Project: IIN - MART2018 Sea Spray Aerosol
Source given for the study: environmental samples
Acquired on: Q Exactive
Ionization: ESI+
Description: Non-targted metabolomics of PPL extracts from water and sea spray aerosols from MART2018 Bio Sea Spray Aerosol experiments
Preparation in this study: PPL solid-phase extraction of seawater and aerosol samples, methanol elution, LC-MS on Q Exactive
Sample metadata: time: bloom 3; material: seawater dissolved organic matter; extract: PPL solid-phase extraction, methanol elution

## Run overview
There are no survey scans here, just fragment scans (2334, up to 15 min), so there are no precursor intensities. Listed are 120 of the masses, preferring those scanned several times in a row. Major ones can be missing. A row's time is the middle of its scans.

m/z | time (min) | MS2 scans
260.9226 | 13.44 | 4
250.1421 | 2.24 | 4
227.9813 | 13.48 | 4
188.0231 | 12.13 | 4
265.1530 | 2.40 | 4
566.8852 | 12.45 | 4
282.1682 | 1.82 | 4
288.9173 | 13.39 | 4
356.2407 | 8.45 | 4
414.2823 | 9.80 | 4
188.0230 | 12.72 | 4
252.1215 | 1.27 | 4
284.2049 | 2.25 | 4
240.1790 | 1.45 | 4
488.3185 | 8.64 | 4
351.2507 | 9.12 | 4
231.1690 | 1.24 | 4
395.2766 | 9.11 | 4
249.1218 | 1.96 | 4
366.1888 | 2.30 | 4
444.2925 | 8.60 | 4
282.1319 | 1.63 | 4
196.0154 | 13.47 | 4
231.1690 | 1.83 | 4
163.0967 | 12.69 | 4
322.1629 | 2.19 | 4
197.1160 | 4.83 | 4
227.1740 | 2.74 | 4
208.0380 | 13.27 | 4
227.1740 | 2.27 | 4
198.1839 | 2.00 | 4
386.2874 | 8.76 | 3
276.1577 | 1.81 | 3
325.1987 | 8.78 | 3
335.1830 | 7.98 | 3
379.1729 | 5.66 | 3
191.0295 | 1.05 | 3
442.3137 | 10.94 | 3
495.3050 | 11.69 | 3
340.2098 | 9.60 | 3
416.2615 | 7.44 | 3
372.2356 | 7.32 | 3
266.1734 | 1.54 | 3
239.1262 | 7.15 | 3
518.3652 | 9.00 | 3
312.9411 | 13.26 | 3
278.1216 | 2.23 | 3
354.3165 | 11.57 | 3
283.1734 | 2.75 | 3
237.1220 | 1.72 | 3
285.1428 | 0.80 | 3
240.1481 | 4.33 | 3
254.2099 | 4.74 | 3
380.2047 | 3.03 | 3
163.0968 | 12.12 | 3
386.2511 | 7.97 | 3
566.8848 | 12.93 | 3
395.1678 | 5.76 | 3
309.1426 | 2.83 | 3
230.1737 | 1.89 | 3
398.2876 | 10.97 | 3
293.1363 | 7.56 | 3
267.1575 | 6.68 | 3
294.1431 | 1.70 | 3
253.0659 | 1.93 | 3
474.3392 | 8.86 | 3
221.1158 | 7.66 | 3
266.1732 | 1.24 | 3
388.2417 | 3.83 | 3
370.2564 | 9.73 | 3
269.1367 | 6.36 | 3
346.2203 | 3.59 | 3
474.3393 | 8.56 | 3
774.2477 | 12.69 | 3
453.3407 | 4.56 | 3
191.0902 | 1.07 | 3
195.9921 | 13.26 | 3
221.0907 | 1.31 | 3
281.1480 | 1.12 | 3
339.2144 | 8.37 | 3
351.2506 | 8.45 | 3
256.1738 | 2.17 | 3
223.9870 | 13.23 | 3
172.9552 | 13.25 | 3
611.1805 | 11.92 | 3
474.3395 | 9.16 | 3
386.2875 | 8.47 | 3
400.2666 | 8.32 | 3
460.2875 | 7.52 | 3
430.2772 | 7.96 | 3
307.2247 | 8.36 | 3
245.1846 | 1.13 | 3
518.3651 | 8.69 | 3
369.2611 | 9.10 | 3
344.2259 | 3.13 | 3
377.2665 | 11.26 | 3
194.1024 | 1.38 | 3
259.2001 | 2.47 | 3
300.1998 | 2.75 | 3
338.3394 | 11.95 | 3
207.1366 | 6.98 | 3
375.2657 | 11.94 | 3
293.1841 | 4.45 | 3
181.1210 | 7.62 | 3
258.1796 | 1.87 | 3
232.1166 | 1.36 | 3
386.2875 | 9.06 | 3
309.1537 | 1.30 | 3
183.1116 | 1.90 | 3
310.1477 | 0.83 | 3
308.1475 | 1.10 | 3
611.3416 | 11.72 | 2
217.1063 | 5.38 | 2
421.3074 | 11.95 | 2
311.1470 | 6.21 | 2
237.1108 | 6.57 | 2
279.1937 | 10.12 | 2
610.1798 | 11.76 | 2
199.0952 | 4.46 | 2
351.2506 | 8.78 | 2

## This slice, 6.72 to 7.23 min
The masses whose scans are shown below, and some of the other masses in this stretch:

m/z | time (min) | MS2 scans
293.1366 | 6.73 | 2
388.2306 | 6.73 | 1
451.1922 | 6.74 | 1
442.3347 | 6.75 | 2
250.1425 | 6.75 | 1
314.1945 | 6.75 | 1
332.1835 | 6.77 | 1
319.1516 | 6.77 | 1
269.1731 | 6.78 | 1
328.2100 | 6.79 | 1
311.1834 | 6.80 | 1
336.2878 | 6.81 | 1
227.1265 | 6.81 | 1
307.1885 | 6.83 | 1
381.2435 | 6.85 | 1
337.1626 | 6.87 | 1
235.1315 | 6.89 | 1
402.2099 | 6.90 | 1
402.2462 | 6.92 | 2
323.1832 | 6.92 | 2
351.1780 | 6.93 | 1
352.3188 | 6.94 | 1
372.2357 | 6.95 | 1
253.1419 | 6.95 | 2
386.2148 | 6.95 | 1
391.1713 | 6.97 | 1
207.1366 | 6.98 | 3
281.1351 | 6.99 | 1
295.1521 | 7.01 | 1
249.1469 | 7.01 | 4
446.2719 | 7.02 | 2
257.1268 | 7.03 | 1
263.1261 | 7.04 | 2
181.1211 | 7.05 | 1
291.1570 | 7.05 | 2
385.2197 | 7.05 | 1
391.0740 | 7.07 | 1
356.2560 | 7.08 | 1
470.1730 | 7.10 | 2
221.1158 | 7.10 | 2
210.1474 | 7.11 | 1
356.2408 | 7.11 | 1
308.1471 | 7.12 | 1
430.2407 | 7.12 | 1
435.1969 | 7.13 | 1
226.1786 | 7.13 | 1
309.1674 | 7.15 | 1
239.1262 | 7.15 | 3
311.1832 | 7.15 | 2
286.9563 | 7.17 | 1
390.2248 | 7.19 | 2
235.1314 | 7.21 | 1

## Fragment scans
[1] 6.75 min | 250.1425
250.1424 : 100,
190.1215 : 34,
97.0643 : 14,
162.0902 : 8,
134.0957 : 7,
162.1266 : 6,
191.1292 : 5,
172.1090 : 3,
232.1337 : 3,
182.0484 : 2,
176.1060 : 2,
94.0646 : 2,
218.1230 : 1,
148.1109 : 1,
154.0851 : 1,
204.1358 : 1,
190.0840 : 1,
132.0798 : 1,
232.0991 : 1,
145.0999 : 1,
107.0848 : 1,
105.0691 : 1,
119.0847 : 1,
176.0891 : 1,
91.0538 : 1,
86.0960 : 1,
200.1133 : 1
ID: The ion is C14H20NO3+. Confidence 1.00.
Peak assignments:
  94.0646 C6H8N+
  97.0643 C6H9O+
  134.0957 C9H12N+
  162.0902 C10H12NO+
  162.1266 C11H16N+
  176.1060 C11H14NO+
  190.1215 C12H16NO+
  191.1292 C12H17NO+•
  250.1424 precursor

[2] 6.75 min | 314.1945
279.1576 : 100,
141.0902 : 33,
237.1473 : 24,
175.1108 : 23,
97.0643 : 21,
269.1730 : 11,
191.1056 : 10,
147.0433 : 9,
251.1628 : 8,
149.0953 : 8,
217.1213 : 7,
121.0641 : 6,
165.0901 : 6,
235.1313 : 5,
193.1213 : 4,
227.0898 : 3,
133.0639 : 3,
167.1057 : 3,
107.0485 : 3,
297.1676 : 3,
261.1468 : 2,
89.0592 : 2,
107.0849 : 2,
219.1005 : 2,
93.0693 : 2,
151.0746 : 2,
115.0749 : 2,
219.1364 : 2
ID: C16H28NO5+; most likely C16H24O5 as [M+NH4]+. No structure assigned. Confidence 0.99.
Peak assignments:
  97.0643 C6H9O+
  121.0641 C8H9O+
  141.0902 C8H13O2+
  147.0433 C9H7O2+
  149.0953 C10H13O+
  165.0901 C10H13O2+
  217.1213 C14H17O2+
  235.1313 C14H19O3+
  237.1473 C14H21O3+
  251.1628 C15H23O3+
  269.1730 C15H25O4+
  279.1576 C16H23O4+

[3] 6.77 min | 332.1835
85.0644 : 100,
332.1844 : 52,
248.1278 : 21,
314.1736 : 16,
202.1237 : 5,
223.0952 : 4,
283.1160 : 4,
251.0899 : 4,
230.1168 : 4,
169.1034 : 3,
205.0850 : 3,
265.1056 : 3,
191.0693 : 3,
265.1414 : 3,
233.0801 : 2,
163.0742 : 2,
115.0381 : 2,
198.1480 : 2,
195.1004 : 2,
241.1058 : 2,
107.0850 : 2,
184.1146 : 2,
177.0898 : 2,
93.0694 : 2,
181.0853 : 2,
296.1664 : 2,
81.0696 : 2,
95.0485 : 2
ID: The ion is C19H26NO4+. Confidence 0.97.
Peak assignments:
  85.0644 C5H9O+
  223.0952 C12H15O4+
  314.1736 C19H24NO3+
  332.1844 precursor

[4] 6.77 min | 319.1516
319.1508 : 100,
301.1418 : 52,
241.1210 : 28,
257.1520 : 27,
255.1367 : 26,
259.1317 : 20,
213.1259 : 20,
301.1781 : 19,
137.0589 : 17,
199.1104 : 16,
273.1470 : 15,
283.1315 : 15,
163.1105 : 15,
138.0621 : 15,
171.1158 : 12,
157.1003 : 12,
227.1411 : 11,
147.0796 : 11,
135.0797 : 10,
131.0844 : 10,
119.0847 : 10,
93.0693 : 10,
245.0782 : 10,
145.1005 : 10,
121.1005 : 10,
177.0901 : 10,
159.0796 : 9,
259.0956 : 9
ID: C18H23O5+; most likely C18H22O5 as [M+H]+. No structure assigned. Confidence 0.86.
Peak assignments:
  93.0693 C7H9+
  119.0847 C9H11+
  121.1005 C9H13+
  131.0844 C10H11+
  135.0797 C9H11O+
  137.0589 C8H9O2+
  145.1005 C11H13+
  147.0796 C10H11O+
  157.1003 C12H13+
  159.0796 C11H11O+
  163.1105 C11H15O+
  171.1158 C13H15+
  177.0901 C11H13O2+
  199.1104 C14H15O+
  213.1259 C15H17O+
  227.1411 C16H19O+
  241.1210 C16H17O2+
  255.1367 C17H19O2+
  257.1520 C17H21O2+
  259.0956 C15H15O4+
  259.1317 C16H19O3+
  273.1470 C17H21O3+
  283.1315 C18H19O3+
  301.1418 C18H21O4+
  319.1508 precursor

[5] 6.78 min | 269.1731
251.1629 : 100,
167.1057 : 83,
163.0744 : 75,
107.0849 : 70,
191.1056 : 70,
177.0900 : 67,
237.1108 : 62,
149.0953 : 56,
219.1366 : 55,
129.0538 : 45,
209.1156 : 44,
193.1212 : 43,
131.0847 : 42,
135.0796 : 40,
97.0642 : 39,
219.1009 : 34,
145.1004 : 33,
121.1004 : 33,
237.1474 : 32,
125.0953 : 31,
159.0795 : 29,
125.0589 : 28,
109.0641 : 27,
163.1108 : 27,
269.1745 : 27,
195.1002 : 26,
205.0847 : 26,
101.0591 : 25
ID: The ion is C15H25O4+. Confidence 1.00.
Peak assignments:
  97.0642 C6H9O+
  101.0591 C5H9O2+
  107.0849 C8H11+
  109.0641 C7H9O+
  121.1004 C9H13+
  125.0589 C7H9O2+
  125.0953 C8H13O+
  129.0538 C6H9O3+
  131.0847 C10H11+
  135.0796 C9H11O+
  145.1004 C11H13+
  149.0953 C10H13O+
  163.1108 C11H15O+
  167.1057 C10H15O2+
  191.1056 C12H15O2+
  193.1212 C12H17O2+
  195.1002 C11H15O3+
  209.1156 C12H17O3+
  219.1366 C14H19O2+
  237.1474 C14H21O3+
  251.1629 C15H23O3+
  269.1745 precursor

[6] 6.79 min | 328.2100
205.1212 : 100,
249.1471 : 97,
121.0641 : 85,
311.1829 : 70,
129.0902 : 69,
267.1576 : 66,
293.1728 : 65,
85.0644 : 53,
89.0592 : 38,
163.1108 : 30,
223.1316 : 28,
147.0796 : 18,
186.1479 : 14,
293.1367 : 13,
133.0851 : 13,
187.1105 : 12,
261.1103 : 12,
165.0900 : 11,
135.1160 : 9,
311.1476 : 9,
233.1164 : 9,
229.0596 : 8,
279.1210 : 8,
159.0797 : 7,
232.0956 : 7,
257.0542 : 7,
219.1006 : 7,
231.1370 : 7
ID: C17H30NO5+; most likely C17H26O5 as [M+NH4]+. No structure assigned. Confidence 0.92.
Peak assignments:
  85.0644 C5H9O+
  121.0641 C8H9O+
  129.0902 C7H13O2+
  135.1160 C10H15+
  147.0796 C10H11O+
  159.0797 C11H11O+
  163.1108 C11H15O+
  165.0900 C10H13O2+
  186.1479 C10H20NO2+
  223.1316 C13H19O3+
  231.1370 C15H19O2+
  233.1164 C14H17O3+
  249.1471 C15H21O3+
  267.1576 C15H23O4+
  293.1728 C17H25O4+
  311.1829 C17H27O5+

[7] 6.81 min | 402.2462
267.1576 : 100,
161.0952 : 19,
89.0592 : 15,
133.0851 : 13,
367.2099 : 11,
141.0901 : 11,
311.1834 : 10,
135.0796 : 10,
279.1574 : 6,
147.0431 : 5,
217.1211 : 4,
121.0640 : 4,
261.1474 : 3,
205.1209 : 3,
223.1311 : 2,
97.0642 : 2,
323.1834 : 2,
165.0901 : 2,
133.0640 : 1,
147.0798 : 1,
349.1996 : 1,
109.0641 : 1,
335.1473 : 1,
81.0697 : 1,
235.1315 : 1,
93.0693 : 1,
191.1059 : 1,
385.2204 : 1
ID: C20H36NO7+; most likely C20H32O7 as [M+NH4]+. No structure assigned. Confidence 0.91.
Peak assignments:
  89.0592 C4H9O2+
  133.0851 C6H13O3+
  135.0796 C9H11O+
  141.0901 C8H13O2+
  147.0431 C9H7O2+
  161.0952 C11H13O+
  267.1576 C15H23O4+
  311.1834 C17H27O5+
  367.2099 C20H31O6+

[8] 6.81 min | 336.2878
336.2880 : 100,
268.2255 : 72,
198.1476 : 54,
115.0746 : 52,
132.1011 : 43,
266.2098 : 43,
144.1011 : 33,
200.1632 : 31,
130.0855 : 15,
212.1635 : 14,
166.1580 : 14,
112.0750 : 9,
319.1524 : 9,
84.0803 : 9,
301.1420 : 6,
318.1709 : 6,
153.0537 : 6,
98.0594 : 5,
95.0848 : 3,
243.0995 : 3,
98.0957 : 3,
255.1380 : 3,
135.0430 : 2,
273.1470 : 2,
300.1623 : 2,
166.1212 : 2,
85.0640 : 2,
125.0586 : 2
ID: C21H38NO2+; most likely C21H37NO2 as [M+H]+. No structure assigned. Confidence 0.71.
Peak assignments:
  84.0803 C5H10N+
  95.0848 C7H11+
  98.0594 C5H8NO+
  112.0750 C6H10NO+
  115.0746 C6H11O2+
  130.0855 C6H12NO2+
  132.1011 C6H14NO2+
  144.1011 C7H14NO2+
  166.1580 C11H20N+
  198.1476 C11H20NO2+
  200.1632 C11H22NO2+
  212.1635 C12H22NO2+
  266.2098 C16H28NO2+
  268.2255 C16H30NO2+
  336.2880 precursor

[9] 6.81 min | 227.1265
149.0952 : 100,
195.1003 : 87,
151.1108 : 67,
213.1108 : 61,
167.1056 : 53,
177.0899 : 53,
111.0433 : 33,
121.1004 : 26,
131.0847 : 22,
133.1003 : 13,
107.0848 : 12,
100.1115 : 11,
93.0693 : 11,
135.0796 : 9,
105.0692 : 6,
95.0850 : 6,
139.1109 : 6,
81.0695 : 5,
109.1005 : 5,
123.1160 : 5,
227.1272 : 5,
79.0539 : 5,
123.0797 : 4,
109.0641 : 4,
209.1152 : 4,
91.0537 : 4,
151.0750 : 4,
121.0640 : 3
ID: C12H19O4+; most likely C12H18O4 as [M+H]+. No structure assigned. Confidence 0.99.
Peak assignments:
  79.0539 C6H7+
  81.0695 C6H9+
  93.0693 C7H9+
  95.0850 C7H11+
  105.0692 C8H9+
  107.0848 C8H11+
  109.0641 C7H9O+
  109.1005 C8H13+
  111.0433 C6H7O2+
  121.1004 C9H13+
  123.0797 C8H11O+
  123.1160 C9H15+
  131.0847 C10H11+
  133.1003 C10H13+
  135.0796 C9H11O+
  139.1109 C9H15O+
  149.0952 C10H13O+
  151.1108 C10H15O+
  167.1056 C10H15O2+
  177.0899 C11H13O2+
  195.1003 C11H15O3+
  213.1108 C11H17O4+
  227.1272 precursor

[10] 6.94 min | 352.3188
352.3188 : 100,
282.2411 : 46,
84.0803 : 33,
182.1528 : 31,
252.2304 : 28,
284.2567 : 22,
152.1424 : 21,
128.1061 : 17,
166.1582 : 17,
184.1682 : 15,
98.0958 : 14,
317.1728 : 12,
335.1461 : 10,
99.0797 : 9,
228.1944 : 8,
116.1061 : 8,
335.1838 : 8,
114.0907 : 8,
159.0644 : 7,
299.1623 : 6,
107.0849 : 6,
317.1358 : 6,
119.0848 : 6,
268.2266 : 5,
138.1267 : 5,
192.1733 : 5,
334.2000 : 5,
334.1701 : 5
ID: Tentative composition C22H42NO2+. Confidence 0.80.
Peak assignments:
  84.0803 C5H10N+
  98.0958 C6H12N+
  99.0797 C6H11O+
  107.0849 C8H11+
  114.0907 C6H12NO+
  116.1061 C6H14NO+
  119.0848 C9H11+
  128.1061 C7H14NO+
  138.1267 C9H16N+
  152.1424 C10H18N+
  166.1582 C11H20N+
  182.1528 C11H20NO+
  184.1682 C11H22NO+
  192.1733 C13H22N+
  228.1944 C13H26NO2+
  252.2304 C16H30NO+
  282.2411 C17H32NO2+
  284.2567 C17H34NO2+
  352.3188 precursor

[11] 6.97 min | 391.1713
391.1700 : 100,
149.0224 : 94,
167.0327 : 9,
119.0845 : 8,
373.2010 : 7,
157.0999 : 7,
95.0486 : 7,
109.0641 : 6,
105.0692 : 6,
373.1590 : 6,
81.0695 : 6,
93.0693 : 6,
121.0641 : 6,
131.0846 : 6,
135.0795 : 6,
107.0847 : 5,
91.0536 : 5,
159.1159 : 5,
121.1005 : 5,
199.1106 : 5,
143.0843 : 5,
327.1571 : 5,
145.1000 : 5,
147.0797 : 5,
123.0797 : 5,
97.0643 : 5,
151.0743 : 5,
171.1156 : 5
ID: C19H28NaO7+; most likely C19H28O7 as [M+Na]+. No structure assigned. Another ion of the same compound would help confirm this. Confidence 0.77.
Peak assignments:
  81.0695 C6H9+
  91.0536 C7H7+
  93.0693 C7H9+
  95.0486 C6H7O+
  97.0643 C6H9O+
  105.0692 C8H9+
  107.0847 C8H11+
  109.0641 C7H9O+
  119.0845 C9H11+
  121.0641 C8H9O+
  121.1005 C9H13+
  123.0797 C8H11O+
  131.0846 C10H11+
  135.0795 C9H11O+
  143.0843 C11H11+
  145.1000 C11H13+
  147.0797 C10H11O+
  149.0224 C8H5O3+
  151.0743 C9H11O2+
  157.0999 C12H13+
  159.1159 C12H15+
  167.0327 C8H7O4+
  171.1156 C13H15+
  199.1106 C14H15O+
  373.1590 C19H26NaO6+
  391.1700 precursor

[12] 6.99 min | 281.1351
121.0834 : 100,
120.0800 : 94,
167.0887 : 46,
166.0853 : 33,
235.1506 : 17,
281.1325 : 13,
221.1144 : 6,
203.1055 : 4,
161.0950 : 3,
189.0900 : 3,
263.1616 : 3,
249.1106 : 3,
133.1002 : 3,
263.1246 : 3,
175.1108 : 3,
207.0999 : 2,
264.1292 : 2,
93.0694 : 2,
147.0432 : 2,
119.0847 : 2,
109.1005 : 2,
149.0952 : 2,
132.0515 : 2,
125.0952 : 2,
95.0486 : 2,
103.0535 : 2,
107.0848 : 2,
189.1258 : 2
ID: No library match. Formula: undetermined. Low-mass fragments fit 120.0800 C8H10N+. Often a marker: 120.0800 (phenylalanine immonium); isomers are possible.

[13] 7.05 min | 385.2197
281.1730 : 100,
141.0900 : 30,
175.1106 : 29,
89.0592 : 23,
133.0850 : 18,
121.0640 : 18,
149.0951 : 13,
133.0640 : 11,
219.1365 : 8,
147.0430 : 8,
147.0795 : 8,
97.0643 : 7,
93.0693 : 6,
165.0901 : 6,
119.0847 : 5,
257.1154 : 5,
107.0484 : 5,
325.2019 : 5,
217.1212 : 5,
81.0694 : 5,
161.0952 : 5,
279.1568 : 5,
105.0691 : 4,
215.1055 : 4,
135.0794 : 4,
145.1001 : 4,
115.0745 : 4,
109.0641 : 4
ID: C20H33O7+; most likely C20H32O7 as [M+H]+. No structure assigned. Confidence 0.72.
Peak assignments:
  81.0694 C6H9+
  89.0592 C4H9O2+
  93.0693 C7H9+
  97.0643 C6H9O+
  105.0691 C8H9+
  107.0484 C7H7O+
  109.0641 C7H9O+
  115.0745 C6H11O2+
  119.0847 C9H11+
  121.0640 C8H9O+
  133.0640 C9H9O+
  133.0850 C6H13O3+
  135.0794 C9H11O+
  141.0900 C8H13O2+
  145.1001 C11H13+
  147.0430 C9H7O2+
  147.0795 C10H11O+
  149.0951 C10H13O+
  161.0952 C11H13O+
  165.0901 C10H13O2+
  175.1106 C12H15O+
  219.1365 C14H19O2+
  279.1568 C16H23O4+
  281.1730 C16H25O4+

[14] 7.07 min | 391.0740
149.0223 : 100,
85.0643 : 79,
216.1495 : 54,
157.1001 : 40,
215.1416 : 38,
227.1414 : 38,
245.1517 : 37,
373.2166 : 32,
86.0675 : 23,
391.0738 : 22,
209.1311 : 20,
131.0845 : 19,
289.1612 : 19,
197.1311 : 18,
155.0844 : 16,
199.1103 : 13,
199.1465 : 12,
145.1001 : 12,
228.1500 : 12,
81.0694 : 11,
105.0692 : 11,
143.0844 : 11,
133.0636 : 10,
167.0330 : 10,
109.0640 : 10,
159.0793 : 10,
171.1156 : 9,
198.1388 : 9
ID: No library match. Candidate ion formulas, none certain: C20H20ClO4S+, score 0.37. Low-mass fragments fit 171.1156 C13H15+, 157.1001 C12H13+, 155.0844 C12H11+, 145.1001 C11H13+, 143.0844 C11H11+, 133.0636 C9H9O+, 131.0845 C10H11+, 109.0640 C7H9O+, 105.0692 C8H9+, 85.0643 C5H9O+, 81.0694 C6H9+.

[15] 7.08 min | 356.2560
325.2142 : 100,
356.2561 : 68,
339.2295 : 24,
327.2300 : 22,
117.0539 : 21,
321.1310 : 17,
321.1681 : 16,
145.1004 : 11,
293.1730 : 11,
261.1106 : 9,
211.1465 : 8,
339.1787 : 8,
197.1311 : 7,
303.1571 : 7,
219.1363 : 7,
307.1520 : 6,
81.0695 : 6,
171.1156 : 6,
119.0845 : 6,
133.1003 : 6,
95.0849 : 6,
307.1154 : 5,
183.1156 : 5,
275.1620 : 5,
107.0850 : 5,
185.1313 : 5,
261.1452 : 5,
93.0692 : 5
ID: Tentative composition C23H34NO2+. Confidence 0.89.
Peak assignments:
  81.0695 C6H9+
  93.0692 C7H9+
  95.0849 C7H11+
  107.0850 C8H11+
  119.0845 C9H11+
  133.1003 C10H13+
  145.1004 C11H13+
  171.1156 C13H15+
  183.1156 C14H15+
  185.1313 C14H17+
  197.1311 C15H17+
  211.1465 C16H19+
  219.1363 C14H19O2+
  325.2142 C22H29O2+
  327.2300 C22H31O2+
  339.2295 C23H31O2+
  356.2561 precursor

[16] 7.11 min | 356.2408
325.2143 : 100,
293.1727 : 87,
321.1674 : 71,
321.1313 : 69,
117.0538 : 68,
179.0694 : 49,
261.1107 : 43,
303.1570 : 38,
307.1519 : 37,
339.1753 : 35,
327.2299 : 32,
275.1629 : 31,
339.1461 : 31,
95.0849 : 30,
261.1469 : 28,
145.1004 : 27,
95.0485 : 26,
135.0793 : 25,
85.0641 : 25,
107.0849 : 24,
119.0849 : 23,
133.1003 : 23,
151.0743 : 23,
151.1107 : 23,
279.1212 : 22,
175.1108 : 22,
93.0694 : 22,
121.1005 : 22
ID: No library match. Formula: undetermined. Low-mass fragments fit 151.1107 C10H15O+, 145.1004 C11H13+, 135.0793 C9H11O+, 133.1003 C10H13+, 121.1005 C9H13+, 119.0849 C9H11+, 117.0538 C5H9O3+, 107.0849 C8H11+, 95.0849 C7H11+, 95.0485 C6H7O+, 93.0694 C7H9+, 85.0641 C5H9O+.

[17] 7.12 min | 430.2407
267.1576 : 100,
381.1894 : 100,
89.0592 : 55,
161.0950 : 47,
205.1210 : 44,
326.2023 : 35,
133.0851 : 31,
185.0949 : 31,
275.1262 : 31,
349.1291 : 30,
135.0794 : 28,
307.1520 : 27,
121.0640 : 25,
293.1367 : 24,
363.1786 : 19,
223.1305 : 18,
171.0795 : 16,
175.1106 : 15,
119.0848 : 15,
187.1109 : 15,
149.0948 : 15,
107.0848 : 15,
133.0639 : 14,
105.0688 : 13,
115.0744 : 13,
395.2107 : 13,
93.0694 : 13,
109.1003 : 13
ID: Tentative composition C21H36NO8+. This spectrum alone may not be enough to confirm it. Confidence 0.54.
Peak assignments:
  89.0592 C4H9O2+
  93.0694 C7H9+
  105.0688 C8H9+
  107.0848 C8H11+
  109.1003 C8H13+
  115.0744 C6H11O2+
  119.0848 C9H11+
  121.0640 C8H9O+
  133.0639 C9H9O+
  133.0851 C6H13O3+
  135.0794 C9H11O+
  149.0948 C10H13O+
  161.0950 C11H13O+
  171.0795 C12H11O+
  175.1106 C12H15O+
  185.0949 C13H13O+
  187.1109 C13H15O+
  205.1210 C13H17O2+
  267.1576 C15H23O4+
  363.1786 C20H27O6+
  381.1894 C20H29O7+

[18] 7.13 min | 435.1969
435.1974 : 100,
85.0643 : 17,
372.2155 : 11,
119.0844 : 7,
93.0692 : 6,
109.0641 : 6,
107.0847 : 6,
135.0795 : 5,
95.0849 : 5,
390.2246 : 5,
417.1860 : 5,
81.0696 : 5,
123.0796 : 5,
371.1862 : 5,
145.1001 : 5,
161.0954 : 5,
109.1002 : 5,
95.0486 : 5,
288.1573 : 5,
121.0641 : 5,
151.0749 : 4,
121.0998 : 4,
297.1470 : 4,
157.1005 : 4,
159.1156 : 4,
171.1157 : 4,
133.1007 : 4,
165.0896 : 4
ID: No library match. Formula: undetermined. Precursor loses H2O to 417.1860. Low-mass fragments fit 171.1157 C13H15+, 159.1156 C12H15+, 157.1005 C12H13+, 151.0749 C9H11O2+, 145.1001 C11H13+, 135.0795 C9H11O+, 133.1007 C10H13+, 123.0796 C8H11O+, 121.0641 C8H9O+, 119.0844 C9H11+, 109.1002 C8H13+, 109.0641 C7H9O+, 107.0847 C8H11+, 95.0849 C7H11+, 95.0486 C6H7O+, 93.0692 C7H9+, 85.0643 C5H9O+, 81.0696 C6H9+.

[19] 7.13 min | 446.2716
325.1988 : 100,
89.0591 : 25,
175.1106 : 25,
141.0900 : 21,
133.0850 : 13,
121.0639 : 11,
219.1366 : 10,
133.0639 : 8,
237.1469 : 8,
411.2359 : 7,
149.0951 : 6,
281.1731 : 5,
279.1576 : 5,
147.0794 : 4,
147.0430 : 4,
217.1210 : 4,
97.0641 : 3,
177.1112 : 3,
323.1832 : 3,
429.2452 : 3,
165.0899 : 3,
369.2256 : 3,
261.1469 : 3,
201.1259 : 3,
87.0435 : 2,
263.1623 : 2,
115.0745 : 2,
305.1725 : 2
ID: C22H40NO8+; most likely C22H36O8 as [M+NH4]+. No structure assigned. Confidence 0.88.
Peak assignments:
  89.0591 C4H9O2+
  121.0639 C8H9O+
  133.0639 C9H9O+
  133.0850 C6H13O3+
  141.0900 C8H13O2+
  147.0430 C9H7O2+
  147.0794 C10H11O+
  149.0951 C10H13O+
  175.1106 C12H15O+
  219.1366 C14H19O2+
  237.1469 C14H21O3+
  281.1731 C16H25O4+
  325.1988 C18H29O5+
  411.2359 C22H35O7+

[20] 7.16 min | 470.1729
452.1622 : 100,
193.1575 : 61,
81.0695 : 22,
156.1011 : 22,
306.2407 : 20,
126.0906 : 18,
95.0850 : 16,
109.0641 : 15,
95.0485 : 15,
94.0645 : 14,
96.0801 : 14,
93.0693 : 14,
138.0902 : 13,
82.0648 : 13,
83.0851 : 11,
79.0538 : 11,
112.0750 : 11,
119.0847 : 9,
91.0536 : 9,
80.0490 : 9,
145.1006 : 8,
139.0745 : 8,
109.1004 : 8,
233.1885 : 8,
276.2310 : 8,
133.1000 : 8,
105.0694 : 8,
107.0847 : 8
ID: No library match. Candidate ion formulas, none certain: C32H24NO3+, score 0.59; C20H28N3O10+, score 0.22; C22H33NO6PS+, score 0.12. Assuming C32H24NO3+: assigned ions: 452.1622 C32H22NO2+, 145.1006 C11H13+, 139.0745 C8H11O2+, 138.0902 C8H12NO+, 133.1000 C10H13+, 119.0847 C9H11+, 112.0750 C6H10NO+, 109.0641 C7H9O+, 107.0847 C8H11+, 105.0694 C8H9+, 96.0801 C6H10N+, 95.0850 C7H11+, 95.0485 C6H7O+, 94.0645 C6H8N+, 93.0693 C7H9+, 91.0536 C7H7+, 83.0851 C6H11+, 82.0648 C5H8N+, 81.0695 C6H9+, 80.0490 C5H6N+, 79.0538 C6H7+. Precursor loses H2O to 452.1622.

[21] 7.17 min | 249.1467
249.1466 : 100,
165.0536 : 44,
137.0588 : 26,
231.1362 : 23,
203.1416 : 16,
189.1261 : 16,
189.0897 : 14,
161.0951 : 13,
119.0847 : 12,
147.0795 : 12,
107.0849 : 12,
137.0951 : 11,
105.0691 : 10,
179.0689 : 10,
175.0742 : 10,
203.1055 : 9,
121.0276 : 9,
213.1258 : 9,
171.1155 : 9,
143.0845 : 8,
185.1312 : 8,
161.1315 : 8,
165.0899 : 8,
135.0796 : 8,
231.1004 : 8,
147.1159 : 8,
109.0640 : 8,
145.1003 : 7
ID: The ion is C15H21O3+. Confidence 1.00.
Peak assignments:
  105.0691 C8H9+
  107.0849 C8H11+
  109.0640 C7H9O+
  119.0847 C9H11+
  121.0276 C7H5O2+
  135.0796 C9H11O+
  137.0588 C8H9O2+
  137.0951 C9H13O+
  143.0845 C11H11+
  145.1003 C11H13+
  147.0795 C10H11O+
  147.1159 C11H15+
  161.0951 C11H13O+
  161.1315 C12H17+
  165.0536 C9H9O3+
  165.0899 C10H13O2+
  171.1155 C13H15+
  175.0742 C11H11O2+
  179.0689 C10H11O3+
  185.1312 C14H17+
  189.0897 C12H13O2+
  189.1261 C13H17O+
  203.1055 C13H15O2+
  203.1416 C14H19O+
  213.1258 C15H17O+
  231.1362 C15H19O2+
  249.1466 precursor

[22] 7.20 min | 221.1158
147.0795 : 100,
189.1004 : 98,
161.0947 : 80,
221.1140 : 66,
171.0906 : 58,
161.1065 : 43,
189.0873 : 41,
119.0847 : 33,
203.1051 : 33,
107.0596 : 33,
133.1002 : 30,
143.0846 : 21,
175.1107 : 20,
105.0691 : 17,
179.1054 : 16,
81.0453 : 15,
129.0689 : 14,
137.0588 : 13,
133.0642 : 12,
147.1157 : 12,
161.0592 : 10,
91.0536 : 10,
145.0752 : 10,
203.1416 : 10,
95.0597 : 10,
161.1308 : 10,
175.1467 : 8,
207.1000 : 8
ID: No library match. Formula: undetermined. Precursor loses H2O to 203.1051, C2H2O to 179.1054, CH2O2 to 175.1107, C2H4O2 to 161.0947. Low-mass fragments fit 161.1065 C10H13N2+, 161.0947 C11H13O+, 147.1157 C11H15+, 145.0752 C9H9N2+, 143.0846 C11H11+, 137.0588 C8H9O2+, 133.1002 C10H13+, 129.0689 C10H9+, 119.0847 C9H11+, 105.0691 C8H9+, 91.0536 C7H7+.

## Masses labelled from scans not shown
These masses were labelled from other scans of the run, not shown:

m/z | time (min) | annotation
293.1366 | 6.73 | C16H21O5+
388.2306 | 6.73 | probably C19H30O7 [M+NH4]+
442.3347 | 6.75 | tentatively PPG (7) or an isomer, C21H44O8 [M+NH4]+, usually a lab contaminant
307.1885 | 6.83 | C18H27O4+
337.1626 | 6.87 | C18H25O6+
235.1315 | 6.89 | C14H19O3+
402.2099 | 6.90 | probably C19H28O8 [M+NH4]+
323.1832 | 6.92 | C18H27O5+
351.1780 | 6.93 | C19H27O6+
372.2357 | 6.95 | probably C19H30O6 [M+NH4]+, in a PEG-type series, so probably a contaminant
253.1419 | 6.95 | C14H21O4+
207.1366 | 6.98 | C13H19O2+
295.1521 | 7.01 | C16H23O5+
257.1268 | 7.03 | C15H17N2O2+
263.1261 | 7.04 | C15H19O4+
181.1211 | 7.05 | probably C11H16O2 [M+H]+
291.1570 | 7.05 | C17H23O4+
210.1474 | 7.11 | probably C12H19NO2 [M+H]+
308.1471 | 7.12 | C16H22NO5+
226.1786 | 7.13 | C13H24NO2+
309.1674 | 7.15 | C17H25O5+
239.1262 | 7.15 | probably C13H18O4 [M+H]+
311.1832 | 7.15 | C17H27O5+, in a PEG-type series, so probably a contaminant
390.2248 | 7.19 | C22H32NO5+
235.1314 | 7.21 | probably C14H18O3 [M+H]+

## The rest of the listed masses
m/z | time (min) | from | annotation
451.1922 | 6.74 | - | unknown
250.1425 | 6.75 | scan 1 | C14H20NO3+
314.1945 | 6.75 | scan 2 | probably C16H24O5 [M+NH4]+
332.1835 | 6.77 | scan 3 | C19H26NO4+
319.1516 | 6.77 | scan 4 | probably C18H22O5 [M+H]+
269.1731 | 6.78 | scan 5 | C15H25O4+
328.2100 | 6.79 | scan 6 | probably C17H26O5 [M+NH4]+, in a PEG-type series, so probably a contaminant
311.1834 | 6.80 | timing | probably [M+H]+ of the molecule that gives 328.2100 (C17H26O5), in a PEG-type series, so probably a contaminant
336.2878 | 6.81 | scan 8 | probably C21H37NO2 [M+H]+
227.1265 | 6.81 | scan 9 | probably C12H18O4 [M+H]+
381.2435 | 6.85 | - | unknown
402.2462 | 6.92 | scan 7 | probably C20H32O7 [M+NH4]+
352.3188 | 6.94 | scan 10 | tentatively C22H42NO2+
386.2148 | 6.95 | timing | probably [M+NH4]+ of the molecule that gives 391.1713 (C19H28O7)
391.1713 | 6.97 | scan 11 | probably C19H28O7 [M+Na]+
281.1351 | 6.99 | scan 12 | unknown
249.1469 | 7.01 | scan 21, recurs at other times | C15H21O3+ (perhaps background, or a peak's tail)
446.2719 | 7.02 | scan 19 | probably C22H36O8 [M+NH4]+
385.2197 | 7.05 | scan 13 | probably C20H32O7 [M+H]+
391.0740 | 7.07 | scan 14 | unknown
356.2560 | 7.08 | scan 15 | tentatively C23H34NO2+
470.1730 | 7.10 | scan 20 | unknown
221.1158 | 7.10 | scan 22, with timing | probably [M+H-H2O]+ of the molecule that gives 239.1262 (C13H18O4)
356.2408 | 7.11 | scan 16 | unknown
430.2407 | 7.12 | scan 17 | tentatively C21H36NO8+, in a PEG-type series, so probably a contaminant
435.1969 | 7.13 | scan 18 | unknown
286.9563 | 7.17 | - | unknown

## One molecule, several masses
- At 6.79 min, 2 masses probably come from one molecule, C17H26O5, in a PEG-type series, so probably a contaminant: 328.2100 [M+NH4]+ and 311.1834 [M+H]+.
- At 6.97 min, 2 masses probably come from one molecule, C19H28O7: 391.1713 [M+Na]+ and 386.2148 [M+NH4]+.
- At 7.15 min, 2 masses probably come from one molecule, C13H18O4: 239.1262 [M+H]+ and 221.1158 [M+H-H2O]+.